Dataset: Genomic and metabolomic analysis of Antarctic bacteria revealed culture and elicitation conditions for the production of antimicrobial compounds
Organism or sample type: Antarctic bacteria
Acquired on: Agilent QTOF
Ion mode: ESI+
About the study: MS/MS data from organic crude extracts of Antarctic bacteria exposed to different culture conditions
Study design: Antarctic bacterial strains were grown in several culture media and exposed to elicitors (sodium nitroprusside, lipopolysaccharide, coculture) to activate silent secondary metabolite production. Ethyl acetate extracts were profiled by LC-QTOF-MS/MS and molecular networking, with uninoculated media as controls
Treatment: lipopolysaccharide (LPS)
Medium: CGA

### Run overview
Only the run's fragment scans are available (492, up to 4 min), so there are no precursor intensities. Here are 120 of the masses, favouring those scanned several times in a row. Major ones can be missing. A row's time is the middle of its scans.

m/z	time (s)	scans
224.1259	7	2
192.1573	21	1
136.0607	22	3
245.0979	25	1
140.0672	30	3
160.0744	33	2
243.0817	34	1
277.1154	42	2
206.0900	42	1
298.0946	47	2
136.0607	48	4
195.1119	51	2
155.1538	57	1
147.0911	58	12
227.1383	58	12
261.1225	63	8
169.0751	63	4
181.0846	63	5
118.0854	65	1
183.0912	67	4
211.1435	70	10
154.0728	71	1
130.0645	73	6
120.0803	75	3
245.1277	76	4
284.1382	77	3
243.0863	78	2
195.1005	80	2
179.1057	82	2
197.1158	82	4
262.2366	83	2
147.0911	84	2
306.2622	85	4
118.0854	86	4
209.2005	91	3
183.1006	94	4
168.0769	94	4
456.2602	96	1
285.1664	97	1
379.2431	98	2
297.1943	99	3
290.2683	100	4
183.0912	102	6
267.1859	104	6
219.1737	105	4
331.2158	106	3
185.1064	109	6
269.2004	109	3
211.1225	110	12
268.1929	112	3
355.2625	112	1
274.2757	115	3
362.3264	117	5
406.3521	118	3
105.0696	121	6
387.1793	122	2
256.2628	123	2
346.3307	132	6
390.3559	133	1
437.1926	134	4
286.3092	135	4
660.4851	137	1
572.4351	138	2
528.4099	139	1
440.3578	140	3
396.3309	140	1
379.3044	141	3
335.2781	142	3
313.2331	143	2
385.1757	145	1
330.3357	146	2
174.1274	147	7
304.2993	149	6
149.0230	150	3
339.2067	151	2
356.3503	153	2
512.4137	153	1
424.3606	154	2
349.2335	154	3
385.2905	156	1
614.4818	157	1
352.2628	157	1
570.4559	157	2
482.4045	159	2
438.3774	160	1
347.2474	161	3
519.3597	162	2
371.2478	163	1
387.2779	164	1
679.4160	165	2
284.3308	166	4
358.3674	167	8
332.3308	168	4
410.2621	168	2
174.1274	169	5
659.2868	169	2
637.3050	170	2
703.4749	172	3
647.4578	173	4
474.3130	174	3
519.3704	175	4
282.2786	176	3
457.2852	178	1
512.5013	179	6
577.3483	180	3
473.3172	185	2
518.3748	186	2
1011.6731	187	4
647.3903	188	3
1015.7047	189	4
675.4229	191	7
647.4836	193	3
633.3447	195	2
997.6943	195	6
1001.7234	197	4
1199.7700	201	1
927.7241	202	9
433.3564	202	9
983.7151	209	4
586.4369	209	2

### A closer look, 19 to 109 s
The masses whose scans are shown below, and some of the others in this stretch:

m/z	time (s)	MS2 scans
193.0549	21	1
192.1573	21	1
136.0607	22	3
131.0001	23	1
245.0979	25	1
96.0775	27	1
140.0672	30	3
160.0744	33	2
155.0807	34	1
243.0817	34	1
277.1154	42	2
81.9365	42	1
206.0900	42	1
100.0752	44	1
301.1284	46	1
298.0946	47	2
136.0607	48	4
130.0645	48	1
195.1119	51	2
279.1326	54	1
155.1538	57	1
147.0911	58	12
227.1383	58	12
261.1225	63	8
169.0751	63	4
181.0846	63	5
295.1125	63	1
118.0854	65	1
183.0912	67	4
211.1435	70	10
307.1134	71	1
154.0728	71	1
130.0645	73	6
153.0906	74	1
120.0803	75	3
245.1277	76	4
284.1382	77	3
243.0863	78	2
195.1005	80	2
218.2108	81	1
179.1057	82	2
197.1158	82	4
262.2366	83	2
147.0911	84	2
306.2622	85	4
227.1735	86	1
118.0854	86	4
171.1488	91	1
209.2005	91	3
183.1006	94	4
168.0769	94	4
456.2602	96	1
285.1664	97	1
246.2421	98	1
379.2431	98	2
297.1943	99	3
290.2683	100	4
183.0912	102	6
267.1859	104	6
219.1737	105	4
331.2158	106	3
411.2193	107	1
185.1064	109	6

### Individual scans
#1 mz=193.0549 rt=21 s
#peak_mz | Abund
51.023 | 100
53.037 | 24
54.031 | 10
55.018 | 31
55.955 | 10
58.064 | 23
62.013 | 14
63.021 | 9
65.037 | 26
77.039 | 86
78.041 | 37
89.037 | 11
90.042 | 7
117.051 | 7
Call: By mass alone: 55.018 C3H3O+. No formula scored well. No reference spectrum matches.

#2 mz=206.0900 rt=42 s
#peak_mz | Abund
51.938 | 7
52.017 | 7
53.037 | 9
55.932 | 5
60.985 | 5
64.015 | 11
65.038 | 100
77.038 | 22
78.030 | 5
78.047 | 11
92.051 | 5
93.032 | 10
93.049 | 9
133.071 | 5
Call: By mass alone: 52.017 C3H2N+. Ranked ion formulas (unconfirmed): C10H12N3O2+, score 0.11. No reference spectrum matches.

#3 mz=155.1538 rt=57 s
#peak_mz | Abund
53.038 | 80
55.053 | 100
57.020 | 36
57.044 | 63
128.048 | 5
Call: C9H19N2+; most likely C9H18N2 as [M+H]+. No structure assigned.
Assigned peaks: m/z 57.044 C2H5N2+ loss of C7H14; m/z 55.053 C4H7+; m/z 53.038 C4H5+

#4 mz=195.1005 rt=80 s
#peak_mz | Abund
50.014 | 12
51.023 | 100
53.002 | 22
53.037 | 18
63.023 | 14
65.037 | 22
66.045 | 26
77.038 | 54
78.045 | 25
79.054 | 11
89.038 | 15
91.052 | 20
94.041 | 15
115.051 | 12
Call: C11H15O3+; most likely C11H14O3 as [M+H]+. No structure assigned.
Assigned peaks: m/z 89.038 C7H5+; m/z 79.054 C6H7+; m/z 77.038 C6H5+; m/z 63.023 C5H3+; m/z 53.037 C4H5+; m/z 53.002 C3HO+; m/z 51.023 C4H3+
Possible structures for C11H14O3 [M+H]+ (probability): 2,6-Dimethoxy-4-(1-propenyl)phenol, CC=Cc1cc(OC)c(O)c(OC)c1, p=0.12; Zingerone, COc1cc(CCC(C)=O)ccc1O, p=0.04; something else, p=0.84

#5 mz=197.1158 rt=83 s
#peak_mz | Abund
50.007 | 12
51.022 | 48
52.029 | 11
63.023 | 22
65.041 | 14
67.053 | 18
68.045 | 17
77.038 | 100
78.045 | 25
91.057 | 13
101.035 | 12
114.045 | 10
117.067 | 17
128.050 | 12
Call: Ion formula probably C11H17O3+.
Assigned peaks: m/z 77.038 C6H5+; m/z 67.053 C5H7+; m/z 63.023 C5H3+; m/z 51.022 C4H3+

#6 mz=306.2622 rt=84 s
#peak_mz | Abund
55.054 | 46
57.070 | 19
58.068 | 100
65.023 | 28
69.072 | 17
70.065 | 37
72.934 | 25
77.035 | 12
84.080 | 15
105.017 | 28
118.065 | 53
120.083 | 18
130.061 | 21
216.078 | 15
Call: Ion formula C16H36NO4+; adduct and structure open. This scan alone may not settle the call.

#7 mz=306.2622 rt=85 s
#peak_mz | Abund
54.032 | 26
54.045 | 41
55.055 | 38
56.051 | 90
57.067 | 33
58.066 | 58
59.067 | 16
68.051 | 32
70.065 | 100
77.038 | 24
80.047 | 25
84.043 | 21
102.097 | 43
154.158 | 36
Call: Ion formula C16H36NO4+; adduct and structure open. This scan alone may not settle the call.
Assigned peaks: m/z 154.158 C10H20N+; m/z 84.043 C4H6NO+; m/z 77.038 C6H5+; m/z 70.065 C4H8N+; m/z 68.051 C4H6N+; m/z 58.066 C3H8N+; m/z 56.051 C3H6N+; m/z 55.055 C4H7+

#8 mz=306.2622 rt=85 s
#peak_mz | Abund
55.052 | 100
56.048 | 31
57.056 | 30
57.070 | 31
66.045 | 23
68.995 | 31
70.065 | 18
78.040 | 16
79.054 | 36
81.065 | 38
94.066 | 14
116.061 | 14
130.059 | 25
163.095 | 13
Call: C16H36NO4+; most likely C16H35NO4 as [M+H]+. No structure assigned. This scan alone may not settle the call.
Assigned peaks: m/z 163.095 C7H15O4+; m/z 94.066 C6H8N+; m/z 79.054 C6H7+; m/z 70.065 C4H8N+; m/z 57.070 C4H9+; m/z 56.048 C3H6N+; m/z 55.052 C4H7+
Possible structures for C16H35NO4 [M+H]+ (probability): 2-[2-[2-(2-hydroxyethoxy)ethyl-octylamino]ethoxy]ethanol, CCCCCCCCN(CCOCCO)CCOCCO, p=0.14; something else, p=0.86

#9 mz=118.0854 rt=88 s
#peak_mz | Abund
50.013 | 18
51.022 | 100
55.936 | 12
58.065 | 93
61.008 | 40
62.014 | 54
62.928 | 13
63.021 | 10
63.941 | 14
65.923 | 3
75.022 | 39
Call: Ion formula probably C5H12NO2+.
Assigned peaks: m/z 58.065 C3H8N+ loss of C2H4O2; m/z 51.022 C4H3+

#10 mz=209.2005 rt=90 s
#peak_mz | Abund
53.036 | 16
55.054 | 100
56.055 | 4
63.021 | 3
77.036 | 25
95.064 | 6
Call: Ion formula C13H25N2+; adduct and structure open. This scan alone may not settle the call.
Assigned peaks: m/z 55.054 C4H7+

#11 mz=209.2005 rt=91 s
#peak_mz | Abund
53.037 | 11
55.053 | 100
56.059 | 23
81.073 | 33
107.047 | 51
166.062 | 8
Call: Ion formula probably C13H25N2+.
Assigned peaks: m/z 55.053 C4H7+; m/z 53.037 C4H5+
Possible structures for C13H24N2 [M+H]+ (probability): 1-N,2-N-di(propan-2-yl)cycloheptane-1,2-diimine, CC(C)N=C1CCCCCC1=NC(C)C, p=0.20; 2-methyl-1,4-bis(2-methylprop-1-enyl)piperazine, CC(C)=CN1CCN(C=C(C)C)C(C)C1, p=0.04; C=CCCC1CCCCCC1=NN(C)C, p=0.04; something else, p=0.72

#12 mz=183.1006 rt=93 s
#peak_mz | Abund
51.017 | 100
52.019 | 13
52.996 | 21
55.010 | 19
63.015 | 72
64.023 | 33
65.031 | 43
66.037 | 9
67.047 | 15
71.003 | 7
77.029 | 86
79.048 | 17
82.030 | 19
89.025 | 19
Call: Ion formula probably C10H15O3+. This scan alone may not settle the call. Much of the strong signal is not assigned to this ion.

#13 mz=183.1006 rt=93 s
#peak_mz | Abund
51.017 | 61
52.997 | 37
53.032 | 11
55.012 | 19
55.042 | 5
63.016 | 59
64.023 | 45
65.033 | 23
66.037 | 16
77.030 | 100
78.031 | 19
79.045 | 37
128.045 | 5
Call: Ion formula probably C10H15O3+. This scan alone may not settle the call. Much of the strong signal is not assigned to this ion.

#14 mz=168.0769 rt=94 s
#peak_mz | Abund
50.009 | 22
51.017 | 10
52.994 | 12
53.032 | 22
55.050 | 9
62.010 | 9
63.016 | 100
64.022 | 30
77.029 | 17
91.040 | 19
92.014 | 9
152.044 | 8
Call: Ion formula probably C7H10N3O2+. This scan alone may not settle the call. Much of the strong signal is not assigned to this ion.

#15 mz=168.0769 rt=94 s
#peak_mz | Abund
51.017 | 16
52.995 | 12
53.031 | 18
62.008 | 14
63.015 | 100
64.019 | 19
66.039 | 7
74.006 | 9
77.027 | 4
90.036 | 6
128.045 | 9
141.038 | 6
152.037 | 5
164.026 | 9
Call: Ion formula probably C7H10N3O2+. This scan alone may not settle the call. Much of the strong signal is not assigned to this ion.

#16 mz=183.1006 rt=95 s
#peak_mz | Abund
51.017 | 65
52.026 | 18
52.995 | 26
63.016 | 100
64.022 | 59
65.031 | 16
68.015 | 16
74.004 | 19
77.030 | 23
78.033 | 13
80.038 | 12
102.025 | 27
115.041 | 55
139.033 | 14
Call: Ion formula probably C10H15O3+. This scan alone may not settle the call. Much of the strong signal is not assigned to this ion.

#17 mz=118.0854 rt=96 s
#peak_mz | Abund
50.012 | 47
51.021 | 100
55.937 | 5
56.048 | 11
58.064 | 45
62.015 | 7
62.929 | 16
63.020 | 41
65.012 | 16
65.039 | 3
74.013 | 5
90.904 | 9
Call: Ion formula C5H12NO2+; adduct and structure open. This scan alone may not settle the call.
Assigned peaks: m/z 58.064 C3H8N+ loss of C2H4O2; m/z 51.021 C4H3+

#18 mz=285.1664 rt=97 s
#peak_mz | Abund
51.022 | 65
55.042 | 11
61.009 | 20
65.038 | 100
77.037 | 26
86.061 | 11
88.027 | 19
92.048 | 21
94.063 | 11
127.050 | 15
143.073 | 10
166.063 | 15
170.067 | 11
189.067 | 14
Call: By mass alone: 86.061 C4H8NO+. No formula scored well. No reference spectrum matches.

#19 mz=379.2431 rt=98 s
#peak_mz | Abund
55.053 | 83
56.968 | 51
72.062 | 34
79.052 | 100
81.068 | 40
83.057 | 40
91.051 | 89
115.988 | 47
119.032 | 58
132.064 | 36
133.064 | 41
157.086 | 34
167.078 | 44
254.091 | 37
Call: By mass alone: 132.064 C5H10NO3+, 55.053 C4H7+. No formula scored well. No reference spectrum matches.

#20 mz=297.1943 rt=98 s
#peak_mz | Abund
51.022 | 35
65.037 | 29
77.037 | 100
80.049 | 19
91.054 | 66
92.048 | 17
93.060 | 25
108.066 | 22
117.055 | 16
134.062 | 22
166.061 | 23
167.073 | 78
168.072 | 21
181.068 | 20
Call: C19H25N2O+; most likely C19H24N2O as [M+H]+. No structure assigned. This scan alone may not settle the call.
Assigned peaks: m/z 92.048 C6H6N+; m/z 91.054 C7H7+; m/z 80.049 C5H6N+; m/z 77.037 C6H5+; m/z 65.037 C5H5+; m/z 51.022 C4H3+

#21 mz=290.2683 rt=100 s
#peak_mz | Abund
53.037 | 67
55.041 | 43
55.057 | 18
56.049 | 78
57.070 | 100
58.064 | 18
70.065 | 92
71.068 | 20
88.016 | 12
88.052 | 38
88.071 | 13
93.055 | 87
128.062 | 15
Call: C16H36NO3+; most likely C16H35NO3 as [M+H]+. No structure assigned.
Assigned peaks: m/z 93.055 C3H9O3+; m/z 70.065 C4H8N+; m/z 58.064 C3H8N+; m/z 57.070 C4H9+; m/z 56.049 C3H6N+; m/z 53.037 C4H5+
Possible structures (probability): 16-hydroxypalmitic acid, O=C(O)CCCCCCCCCCCCCCCO as [M+NH4]+, p=0.11; 2-[decyl(2-hydroxyethyl)amino]butane-1,4-diol, CCCCCCCCCCN(CCO)C(CO)CCO as [M+H]+, p=0.04; something else, p=0.85

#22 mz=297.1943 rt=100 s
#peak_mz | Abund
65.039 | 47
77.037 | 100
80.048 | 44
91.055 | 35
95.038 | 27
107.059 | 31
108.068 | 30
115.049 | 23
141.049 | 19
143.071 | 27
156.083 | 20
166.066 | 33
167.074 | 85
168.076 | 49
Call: C19H25N2O+; most likely C19H24N2O as [M+H]+. No structure assigned.
Assigned peaks: m/z 166.066 C12H8N+; m/z 107.059 C6H7N2+; m/z 91.055 C7H7+; m/z 80.048 C5H6N+; m/z 77.037 C6H5+; m/z 65.039 C5H5+

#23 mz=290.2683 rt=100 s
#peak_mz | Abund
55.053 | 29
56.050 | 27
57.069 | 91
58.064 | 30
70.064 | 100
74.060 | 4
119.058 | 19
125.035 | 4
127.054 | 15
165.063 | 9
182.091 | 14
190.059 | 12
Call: Tentatively 2-[decyl-[2-(2-hydroxyethoxy)ethyl]amino]ethanol, CCCCCCCCCCN(CCO)CCOCCO or a related isomer (C16H35NO3, [M+H]+).
Assigned peaks: m/z 70.064 C4H8N+; m/z 58.064 C3H8N+; m/z 57.069 C4H9+; m/z 56.050 C3H6N+; m/z 55.053 C4H7+
Possible structures for C16H35NO3 [M+H]+ (probability): 2-[decyl-[2-(2-hydroxyethoxy)ethyl]amino]ethanol, CCCCCCCCCCN(CCO)CCOCCO, p=0.43; 2-[2-decoxyethyl(2-hydroxyethyl)amino]ethanol, CCCCCCCCCCOCCN(CCO)CCO, p=0.30; something else, p=0.27

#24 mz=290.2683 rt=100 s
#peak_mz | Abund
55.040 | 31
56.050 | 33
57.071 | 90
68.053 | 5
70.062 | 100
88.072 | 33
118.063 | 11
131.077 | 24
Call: C16H36NO3+; most likely C16H35NO3 as [M+H]+. No structure assigned.
Assigned peaks: m/z 57.071 C4H9+; m/z 56.050 C3H6N+
Possible structures for C16H35NO3 [M+H]+ (probability): 2-[decyl-[2-(2-hydroxyethoxy)ethyl]amino]ethanol, CCCCCCCCCCN(CCO)CCOCCO, p=0.43; 2-[2-decoxyethyl(2-hydroxyethyl)amino]ethanol, CCCCCCCCCCOCCN(CCO)CCO, p=0.20; something else, p=0.37

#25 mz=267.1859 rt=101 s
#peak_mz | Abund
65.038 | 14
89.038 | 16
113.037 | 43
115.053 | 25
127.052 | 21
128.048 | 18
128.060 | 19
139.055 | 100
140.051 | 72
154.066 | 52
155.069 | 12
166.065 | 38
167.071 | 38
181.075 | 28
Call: Probably not a sample metabolite as such: calcium adduct ion, CaC14H29NO+.

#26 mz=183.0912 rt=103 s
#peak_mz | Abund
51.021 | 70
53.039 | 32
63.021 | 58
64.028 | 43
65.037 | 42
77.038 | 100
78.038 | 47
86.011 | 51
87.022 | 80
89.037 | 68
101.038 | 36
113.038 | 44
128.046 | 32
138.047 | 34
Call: Ion formula C12H11N2+; adduct and structure open. This scan alone may not settle the call. Much of the strong signal is not assigned to this ion.

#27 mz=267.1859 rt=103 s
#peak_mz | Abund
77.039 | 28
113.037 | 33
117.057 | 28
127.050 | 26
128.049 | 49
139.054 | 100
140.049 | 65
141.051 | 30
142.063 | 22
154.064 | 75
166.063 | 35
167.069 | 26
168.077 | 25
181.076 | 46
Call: Probably not a sample metabolite as such: calcium adduct ion, CaC14H29NO+.

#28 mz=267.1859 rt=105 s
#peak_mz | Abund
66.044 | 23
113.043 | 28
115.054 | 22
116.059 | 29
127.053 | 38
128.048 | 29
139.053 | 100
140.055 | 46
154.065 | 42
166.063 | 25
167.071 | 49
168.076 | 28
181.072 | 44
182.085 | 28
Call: Probably not a sample metabolite as such: calcium adduct ion, CaC14H29NO+.

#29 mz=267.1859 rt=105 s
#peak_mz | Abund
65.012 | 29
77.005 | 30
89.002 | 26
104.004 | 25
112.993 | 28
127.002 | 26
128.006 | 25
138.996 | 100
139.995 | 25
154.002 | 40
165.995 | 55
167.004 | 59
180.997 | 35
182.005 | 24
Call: Ion formula probably C18H23N2+. This scan alone may not settle the call. Much of the strong signal is not assigned to this ion.

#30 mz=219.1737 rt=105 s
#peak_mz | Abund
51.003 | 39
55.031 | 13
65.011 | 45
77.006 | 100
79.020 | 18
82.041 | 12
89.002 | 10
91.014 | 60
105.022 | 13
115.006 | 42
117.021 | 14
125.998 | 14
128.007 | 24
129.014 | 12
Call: Ion formula C15H23O+; adduct and structure open. This scan alone may not settle the call. Much of the strong signal is not assigned to this ion.

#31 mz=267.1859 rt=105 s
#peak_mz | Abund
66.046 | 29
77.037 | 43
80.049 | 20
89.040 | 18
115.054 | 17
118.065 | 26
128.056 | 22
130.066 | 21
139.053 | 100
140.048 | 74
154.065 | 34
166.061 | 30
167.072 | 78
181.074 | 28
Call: Probably not a sample metabolite as such: calcium adduct ion, CaC14H29NO+.

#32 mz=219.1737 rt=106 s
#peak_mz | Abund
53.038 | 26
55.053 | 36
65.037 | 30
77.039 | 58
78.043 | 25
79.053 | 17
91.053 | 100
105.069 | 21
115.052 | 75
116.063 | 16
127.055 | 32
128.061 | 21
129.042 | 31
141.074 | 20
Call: C15H23O+; most likely C15H22O as [M+H]+. No structure assigned. This scan alone may not settle the call.
Assigned peaks: m/z 105.069 C8H9+; m/z 91.053 C7H7+; m/z 79.053 C6H7+; m/z 77.039 C6H5+; m/z 65.037 C5H5+; m/z 55.053 C4H7+; m/z 53.038 C4H5+

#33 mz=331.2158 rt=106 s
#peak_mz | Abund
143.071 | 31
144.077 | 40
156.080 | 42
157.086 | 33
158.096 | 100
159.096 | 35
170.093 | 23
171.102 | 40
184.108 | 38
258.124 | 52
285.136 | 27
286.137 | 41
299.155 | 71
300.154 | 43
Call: Ion formula probably C23H27N2+. This scan alone may not settle the call. Much of the strong signal is not assigned to this ion.

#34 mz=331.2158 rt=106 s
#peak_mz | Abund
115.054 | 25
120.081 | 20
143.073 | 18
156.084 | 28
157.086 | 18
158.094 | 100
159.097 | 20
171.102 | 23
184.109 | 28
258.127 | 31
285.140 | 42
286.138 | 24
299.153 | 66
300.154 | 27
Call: Ion formula probably C23H27N2+. This scan alone may not settle the call. Much of the strong signal is not assigned to this ion.

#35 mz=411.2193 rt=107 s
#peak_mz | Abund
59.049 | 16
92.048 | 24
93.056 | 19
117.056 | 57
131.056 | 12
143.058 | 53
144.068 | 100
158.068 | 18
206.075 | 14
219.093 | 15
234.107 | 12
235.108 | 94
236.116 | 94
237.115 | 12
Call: By mass alone: 59.049 C3H7O+. No formula scored well. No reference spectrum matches.

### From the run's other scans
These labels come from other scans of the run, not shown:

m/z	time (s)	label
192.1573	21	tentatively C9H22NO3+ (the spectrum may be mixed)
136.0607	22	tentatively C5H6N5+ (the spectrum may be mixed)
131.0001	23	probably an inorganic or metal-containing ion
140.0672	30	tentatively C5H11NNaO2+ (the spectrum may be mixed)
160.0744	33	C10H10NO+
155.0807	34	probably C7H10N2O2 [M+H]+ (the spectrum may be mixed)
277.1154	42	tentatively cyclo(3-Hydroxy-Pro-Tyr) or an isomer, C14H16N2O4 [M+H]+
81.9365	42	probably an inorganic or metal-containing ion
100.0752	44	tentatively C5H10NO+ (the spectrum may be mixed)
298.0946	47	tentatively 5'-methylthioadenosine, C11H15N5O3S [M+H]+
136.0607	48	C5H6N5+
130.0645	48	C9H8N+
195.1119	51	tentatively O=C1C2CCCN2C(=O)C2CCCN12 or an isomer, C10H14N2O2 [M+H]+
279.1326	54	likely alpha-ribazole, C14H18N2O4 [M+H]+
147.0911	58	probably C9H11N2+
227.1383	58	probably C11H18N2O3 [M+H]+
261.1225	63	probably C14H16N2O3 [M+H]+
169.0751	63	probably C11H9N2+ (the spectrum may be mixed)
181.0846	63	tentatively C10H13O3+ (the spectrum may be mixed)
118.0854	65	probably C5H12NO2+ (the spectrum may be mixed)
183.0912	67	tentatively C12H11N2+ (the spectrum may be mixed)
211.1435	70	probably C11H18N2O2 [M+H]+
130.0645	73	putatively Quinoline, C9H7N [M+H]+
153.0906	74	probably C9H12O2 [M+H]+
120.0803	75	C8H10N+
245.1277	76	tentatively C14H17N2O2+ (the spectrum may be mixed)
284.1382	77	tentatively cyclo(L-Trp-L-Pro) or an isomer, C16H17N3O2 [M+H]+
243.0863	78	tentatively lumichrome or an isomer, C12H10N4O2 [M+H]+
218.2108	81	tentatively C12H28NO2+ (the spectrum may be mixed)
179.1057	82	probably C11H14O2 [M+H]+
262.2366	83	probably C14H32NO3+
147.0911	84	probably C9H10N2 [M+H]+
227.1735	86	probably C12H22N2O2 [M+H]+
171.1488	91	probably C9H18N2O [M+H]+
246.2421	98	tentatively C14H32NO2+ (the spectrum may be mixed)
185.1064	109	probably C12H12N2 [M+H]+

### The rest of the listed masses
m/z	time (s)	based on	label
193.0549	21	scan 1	not assigned
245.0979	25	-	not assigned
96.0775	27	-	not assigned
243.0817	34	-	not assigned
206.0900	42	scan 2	not assigned
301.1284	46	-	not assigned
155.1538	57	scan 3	probably C9H18N2 [M+H]+
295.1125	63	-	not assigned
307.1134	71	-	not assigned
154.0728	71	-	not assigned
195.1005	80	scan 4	probably C11H14O3 [M+H]+
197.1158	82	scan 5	tentatively C11H17O3+
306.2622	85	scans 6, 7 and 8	probably C16H35NO4 [M+H]+
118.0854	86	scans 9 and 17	tentatively C5H12NO2+
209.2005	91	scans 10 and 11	probably C13H25N2+
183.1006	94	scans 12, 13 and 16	tentatively C10H15O3+ (the spectrum may be mixed)
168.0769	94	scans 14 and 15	tentatively C7H10N3O2+ (the spectrum may be mixed)
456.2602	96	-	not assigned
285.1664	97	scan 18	not assigned
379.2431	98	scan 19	not assigned
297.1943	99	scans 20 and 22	probably C19H24N2O [M+H]+
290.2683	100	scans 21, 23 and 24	tentatively 2-[decyl-[2-(2-hydroxyethoxy)ethyl]amino]ethanol or an isomer, C16H35NO3 [M+H]+, usually a lab contaminant
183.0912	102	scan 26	probably C12H11N2+ (the spectrum may be mixed)
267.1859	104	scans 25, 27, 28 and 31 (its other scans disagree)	probably a calcium adduct ion
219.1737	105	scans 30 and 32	probably C15H22O [M+H]+
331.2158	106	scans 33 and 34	tentatively C23H27N2+ (the spectrum may be mixed)
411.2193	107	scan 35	not assigned